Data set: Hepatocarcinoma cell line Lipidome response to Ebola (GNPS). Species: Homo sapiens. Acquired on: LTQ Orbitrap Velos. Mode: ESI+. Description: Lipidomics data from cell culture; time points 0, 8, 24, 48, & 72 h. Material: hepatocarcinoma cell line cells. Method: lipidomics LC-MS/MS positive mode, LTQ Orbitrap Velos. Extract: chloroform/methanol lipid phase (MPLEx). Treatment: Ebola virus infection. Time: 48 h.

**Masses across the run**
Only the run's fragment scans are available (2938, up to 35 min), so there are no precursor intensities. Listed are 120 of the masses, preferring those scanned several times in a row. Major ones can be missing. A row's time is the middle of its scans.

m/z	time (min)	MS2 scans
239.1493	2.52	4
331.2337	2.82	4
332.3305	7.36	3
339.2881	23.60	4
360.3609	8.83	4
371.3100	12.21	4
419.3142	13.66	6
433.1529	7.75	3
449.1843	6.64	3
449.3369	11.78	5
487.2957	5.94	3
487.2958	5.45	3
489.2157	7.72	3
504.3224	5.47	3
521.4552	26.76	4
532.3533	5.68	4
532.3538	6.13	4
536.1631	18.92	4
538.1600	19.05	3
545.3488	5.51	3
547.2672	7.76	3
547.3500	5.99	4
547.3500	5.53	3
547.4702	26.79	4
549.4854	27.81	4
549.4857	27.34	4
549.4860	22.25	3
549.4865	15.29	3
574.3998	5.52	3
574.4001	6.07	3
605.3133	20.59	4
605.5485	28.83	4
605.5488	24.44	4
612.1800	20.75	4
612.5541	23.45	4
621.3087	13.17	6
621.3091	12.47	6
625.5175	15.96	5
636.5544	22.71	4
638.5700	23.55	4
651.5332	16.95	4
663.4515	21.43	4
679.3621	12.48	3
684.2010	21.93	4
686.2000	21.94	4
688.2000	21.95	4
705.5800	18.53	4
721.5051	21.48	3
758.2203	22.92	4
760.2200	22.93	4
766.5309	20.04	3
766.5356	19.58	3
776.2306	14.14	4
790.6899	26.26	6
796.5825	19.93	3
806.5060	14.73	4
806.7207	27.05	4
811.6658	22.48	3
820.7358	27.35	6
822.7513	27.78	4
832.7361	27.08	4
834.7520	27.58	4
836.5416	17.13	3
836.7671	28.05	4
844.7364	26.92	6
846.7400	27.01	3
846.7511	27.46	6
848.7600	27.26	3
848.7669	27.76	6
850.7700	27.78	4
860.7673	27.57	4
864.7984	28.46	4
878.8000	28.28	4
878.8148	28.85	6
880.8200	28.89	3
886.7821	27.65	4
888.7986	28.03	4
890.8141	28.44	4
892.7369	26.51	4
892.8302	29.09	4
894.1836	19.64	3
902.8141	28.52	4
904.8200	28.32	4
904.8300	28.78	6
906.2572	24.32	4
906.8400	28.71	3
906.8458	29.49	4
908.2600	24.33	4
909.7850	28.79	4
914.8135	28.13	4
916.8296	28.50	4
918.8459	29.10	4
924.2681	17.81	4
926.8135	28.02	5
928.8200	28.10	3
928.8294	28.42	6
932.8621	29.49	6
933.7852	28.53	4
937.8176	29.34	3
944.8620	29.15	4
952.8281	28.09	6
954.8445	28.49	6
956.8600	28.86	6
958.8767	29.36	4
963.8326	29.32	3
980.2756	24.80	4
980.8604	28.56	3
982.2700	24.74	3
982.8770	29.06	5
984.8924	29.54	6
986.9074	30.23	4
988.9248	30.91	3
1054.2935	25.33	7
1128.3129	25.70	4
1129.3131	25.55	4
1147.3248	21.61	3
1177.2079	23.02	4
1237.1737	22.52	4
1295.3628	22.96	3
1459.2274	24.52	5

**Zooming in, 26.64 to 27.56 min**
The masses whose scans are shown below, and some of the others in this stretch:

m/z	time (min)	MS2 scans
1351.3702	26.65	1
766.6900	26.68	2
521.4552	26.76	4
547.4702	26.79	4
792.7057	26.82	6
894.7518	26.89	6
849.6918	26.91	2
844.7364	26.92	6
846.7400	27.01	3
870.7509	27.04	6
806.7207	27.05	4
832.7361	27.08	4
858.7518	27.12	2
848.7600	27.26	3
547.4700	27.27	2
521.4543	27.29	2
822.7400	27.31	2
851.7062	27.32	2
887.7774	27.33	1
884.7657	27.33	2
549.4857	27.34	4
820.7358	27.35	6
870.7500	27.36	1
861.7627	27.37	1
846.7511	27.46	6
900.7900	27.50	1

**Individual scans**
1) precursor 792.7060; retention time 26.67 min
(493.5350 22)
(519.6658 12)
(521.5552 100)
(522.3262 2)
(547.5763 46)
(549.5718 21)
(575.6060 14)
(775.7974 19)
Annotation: Best ion formula, uncertain: C49H94NO6+.

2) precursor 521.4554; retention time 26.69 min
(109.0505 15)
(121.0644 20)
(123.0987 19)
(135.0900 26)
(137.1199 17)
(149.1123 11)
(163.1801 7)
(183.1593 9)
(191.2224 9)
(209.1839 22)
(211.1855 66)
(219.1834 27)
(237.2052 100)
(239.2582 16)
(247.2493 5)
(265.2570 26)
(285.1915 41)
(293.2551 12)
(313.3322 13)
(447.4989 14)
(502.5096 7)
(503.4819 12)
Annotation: Ion formula C33H61O4+; adduct and structure open. This scan alone may not settle the call.

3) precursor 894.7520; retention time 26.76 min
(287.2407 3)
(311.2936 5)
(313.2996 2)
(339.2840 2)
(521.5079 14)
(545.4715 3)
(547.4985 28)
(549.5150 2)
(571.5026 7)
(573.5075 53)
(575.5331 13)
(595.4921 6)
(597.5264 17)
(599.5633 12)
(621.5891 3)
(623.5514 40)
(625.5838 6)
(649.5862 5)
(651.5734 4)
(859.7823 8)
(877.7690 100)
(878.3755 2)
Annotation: Best ion formula, uncertain: C57H100NO6+.

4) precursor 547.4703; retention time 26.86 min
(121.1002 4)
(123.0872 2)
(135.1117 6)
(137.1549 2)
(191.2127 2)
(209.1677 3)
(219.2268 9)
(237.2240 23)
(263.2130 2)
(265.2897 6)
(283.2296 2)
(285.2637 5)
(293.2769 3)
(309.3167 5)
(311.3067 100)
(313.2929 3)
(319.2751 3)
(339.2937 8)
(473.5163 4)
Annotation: Best ion formula, uncertain: C35H63O4+. Much of the strong signal is not assigned to this ion.

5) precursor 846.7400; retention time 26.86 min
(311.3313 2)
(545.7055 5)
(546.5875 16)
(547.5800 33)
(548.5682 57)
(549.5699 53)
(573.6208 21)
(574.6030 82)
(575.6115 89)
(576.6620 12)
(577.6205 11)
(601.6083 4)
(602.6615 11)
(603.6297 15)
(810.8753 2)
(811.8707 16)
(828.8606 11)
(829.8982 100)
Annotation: Best ion formula, uncertain: C53H98NO6+. The selected precursor is its M+2 isotope peak.

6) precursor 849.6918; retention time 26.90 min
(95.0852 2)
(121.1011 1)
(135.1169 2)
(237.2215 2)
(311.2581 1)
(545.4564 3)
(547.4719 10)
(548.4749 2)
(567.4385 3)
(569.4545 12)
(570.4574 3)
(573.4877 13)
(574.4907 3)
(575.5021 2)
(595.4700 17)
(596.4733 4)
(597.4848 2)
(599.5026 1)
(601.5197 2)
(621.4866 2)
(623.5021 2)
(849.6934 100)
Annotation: Best ion formula, uncertain: C53H94NaO6+.
Peak assignments: 95.0852 C7H11+ | 121.1011 C9H13+ | 135.1169 C10H15+ | 237.2215 C16H29O+ | 311.2581 C19H35O3+ | 545.4564 C35H61O4+ | 547.4719 C35H63O4+ | 573.4877 C37H65O4+ | 601.5197 C39H69O4+ | 621.4866 C39H66NaO4+ | 849.6934 precursor

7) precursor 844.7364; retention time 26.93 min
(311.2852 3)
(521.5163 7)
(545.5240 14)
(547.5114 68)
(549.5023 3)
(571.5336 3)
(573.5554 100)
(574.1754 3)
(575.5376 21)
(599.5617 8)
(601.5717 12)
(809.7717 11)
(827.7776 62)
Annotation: Ion formula C53H98NO6+; adduct and structure open. This scan alone may not settle the call.

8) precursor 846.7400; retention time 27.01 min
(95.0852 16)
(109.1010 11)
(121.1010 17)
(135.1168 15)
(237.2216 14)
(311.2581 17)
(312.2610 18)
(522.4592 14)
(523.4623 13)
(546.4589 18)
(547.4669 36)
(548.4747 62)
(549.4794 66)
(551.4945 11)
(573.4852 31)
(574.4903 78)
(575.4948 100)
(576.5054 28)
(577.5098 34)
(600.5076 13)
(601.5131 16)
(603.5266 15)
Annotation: Best ion formula, uncertain: C53H98NO6+. The selected precursor is its M+2 isotope peak.

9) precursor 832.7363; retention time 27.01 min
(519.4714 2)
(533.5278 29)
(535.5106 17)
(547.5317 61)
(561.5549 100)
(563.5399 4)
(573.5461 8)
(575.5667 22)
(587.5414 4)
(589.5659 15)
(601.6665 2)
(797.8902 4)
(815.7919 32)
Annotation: Best ion formula, uncertain: C52H98NO6+. This scan alone may not settle the call.

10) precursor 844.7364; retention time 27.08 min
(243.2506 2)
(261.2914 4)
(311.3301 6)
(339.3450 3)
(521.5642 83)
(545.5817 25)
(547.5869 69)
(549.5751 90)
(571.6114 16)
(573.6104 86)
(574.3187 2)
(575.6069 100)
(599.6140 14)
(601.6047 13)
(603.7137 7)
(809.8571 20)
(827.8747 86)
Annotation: Best ion formula, uncertain: C53H98NO6+.

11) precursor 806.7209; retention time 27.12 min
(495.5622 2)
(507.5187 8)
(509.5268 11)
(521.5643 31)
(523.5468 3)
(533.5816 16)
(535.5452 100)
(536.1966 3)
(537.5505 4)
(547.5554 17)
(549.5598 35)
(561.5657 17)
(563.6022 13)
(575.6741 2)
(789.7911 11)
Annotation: Best ion formula, uncertain: C50H96NO6+. Confidence 0.74.
Peak assignments: 509.5268 C34H69O2+ | 521.5643 C36H73O+ | 535.5452 C36H71O2+ | 549.5598 C37H73O2+

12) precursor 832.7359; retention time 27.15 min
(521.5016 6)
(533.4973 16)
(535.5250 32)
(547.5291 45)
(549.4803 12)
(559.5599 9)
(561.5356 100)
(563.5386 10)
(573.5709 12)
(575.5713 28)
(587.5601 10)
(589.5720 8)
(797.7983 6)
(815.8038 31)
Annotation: Best ion formula, uncertain: C52H98NO6+.

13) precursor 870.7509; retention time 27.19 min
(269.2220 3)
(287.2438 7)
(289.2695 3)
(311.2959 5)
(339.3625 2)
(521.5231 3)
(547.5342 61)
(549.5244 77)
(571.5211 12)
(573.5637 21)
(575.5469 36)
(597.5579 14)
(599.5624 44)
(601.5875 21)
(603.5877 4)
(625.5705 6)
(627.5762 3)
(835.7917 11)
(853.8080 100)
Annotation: Best ion formula, uncertain: C55H100NO6+.

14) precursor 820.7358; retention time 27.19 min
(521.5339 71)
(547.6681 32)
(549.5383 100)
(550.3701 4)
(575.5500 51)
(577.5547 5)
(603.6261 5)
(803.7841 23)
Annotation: Best ion formula, uncertain: C51H98NO6+. This scan alone may not settle the call.

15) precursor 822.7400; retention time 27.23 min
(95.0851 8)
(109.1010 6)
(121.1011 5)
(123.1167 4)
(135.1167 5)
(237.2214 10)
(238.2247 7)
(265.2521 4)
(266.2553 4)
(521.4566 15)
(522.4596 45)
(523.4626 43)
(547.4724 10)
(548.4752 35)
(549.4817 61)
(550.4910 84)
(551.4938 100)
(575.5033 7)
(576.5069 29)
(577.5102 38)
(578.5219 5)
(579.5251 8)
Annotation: Low-mass fragments fit 109.1010 C8H13+, 95.0851 C7H11+.

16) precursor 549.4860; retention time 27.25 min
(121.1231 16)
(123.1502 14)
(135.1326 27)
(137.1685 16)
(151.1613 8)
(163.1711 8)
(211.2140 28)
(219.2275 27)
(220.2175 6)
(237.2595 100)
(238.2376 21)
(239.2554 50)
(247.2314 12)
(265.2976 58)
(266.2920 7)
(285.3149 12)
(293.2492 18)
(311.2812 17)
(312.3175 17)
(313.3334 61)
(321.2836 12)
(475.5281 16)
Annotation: Best ion formula, uncertain: C35H65O4+. This scan alone may not settle the call.

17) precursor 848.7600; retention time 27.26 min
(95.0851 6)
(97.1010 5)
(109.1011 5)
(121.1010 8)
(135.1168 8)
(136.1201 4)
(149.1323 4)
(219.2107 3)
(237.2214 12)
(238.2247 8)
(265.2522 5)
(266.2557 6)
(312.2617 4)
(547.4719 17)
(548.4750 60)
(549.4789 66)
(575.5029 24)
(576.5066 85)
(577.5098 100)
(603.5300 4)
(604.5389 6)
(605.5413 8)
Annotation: Best ion formula, uncertain: C53H100NO6+. The selected precursor is its M+2 isotope peak.

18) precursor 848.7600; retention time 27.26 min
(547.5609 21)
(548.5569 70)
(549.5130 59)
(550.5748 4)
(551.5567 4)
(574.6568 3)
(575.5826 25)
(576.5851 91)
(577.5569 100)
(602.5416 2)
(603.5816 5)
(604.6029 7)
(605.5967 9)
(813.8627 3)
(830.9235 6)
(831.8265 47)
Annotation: Best ion formula, uncertain: C53H100NO6+. The selected precursor is its M+2 isotope peak. Confidence 0.54.

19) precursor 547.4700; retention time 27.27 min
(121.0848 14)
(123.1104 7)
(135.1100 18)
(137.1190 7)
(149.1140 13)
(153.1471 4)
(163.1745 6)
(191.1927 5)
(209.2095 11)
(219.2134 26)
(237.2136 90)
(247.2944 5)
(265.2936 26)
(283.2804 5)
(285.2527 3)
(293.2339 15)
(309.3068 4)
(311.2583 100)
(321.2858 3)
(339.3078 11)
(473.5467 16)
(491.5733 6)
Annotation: Best ion formula, uncertain: C35H63O4+.

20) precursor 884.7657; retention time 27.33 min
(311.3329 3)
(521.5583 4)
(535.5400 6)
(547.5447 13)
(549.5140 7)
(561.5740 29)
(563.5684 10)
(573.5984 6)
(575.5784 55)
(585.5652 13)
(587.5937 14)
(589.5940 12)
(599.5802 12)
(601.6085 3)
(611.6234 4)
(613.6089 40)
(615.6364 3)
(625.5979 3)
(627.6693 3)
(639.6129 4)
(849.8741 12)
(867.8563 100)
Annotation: Best ion formula, uncertain: C56H102NO6+.

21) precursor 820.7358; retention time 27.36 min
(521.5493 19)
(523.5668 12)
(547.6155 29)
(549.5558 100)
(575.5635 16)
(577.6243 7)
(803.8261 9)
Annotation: Ion formula C51H98NO6+; adduct and structure open. This scan alone may not settle the call.

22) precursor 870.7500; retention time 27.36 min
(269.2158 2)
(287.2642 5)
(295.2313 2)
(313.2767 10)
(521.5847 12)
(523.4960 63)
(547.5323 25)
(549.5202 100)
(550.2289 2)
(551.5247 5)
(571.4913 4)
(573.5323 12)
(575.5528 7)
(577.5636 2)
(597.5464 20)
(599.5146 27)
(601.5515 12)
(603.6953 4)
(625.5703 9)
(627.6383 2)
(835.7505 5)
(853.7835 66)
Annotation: Best ion formula, uncertain: C55H100NO6+.

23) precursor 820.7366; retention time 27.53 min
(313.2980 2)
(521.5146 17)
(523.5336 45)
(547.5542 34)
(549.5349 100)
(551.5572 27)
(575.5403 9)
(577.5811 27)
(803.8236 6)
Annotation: Best ion formula, uncertain: C51H98NO6+. This scan alone may not settle the call.

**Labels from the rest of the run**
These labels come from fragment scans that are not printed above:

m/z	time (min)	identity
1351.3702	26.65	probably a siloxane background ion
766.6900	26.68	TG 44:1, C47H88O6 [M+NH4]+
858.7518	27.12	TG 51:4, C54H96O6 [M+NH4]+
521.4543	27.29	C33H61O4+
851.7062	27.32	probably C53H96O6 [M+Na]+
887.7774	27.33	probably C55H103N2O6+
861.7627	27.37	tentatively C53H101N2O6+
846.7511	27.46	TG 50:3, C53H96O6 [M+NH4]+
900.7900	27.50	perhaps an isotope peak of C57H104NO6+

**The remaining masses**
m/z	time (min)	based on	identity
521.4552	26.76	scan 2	probably C33H61O4+
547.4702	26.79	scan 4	tentatively C35H63O4+ (the spectrum may be mixed)
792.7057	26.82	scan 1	tentatively C49H94NO6+
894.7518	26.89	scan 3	tentatively C57H100NO6+
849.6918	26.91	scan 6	tentatively C53H94NaO6+
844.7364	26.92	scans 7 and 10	probably C53H98NO6+
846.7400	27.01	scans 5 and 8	perhaps an isotope peak of C53H98NO6+
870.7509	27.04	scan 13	tentatively C55H100NO6+
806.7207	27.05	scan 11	tentatively C50H96NO6+
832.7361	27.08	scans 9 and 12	tentatively C52H98NO6+
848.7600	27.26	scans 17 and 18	perhaps an isotope peak of C53H100NO6+
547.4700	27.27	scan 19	tentatively C35H63O4+
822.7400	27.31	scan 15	unknown
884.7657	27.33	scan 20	tentatively C56H102NO6+
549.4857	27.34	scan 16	tentatively C35H65O4+
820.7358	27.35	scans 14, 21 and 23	tentatively C51H98NO6+
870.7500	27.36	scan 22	tentatively C55H100NO6+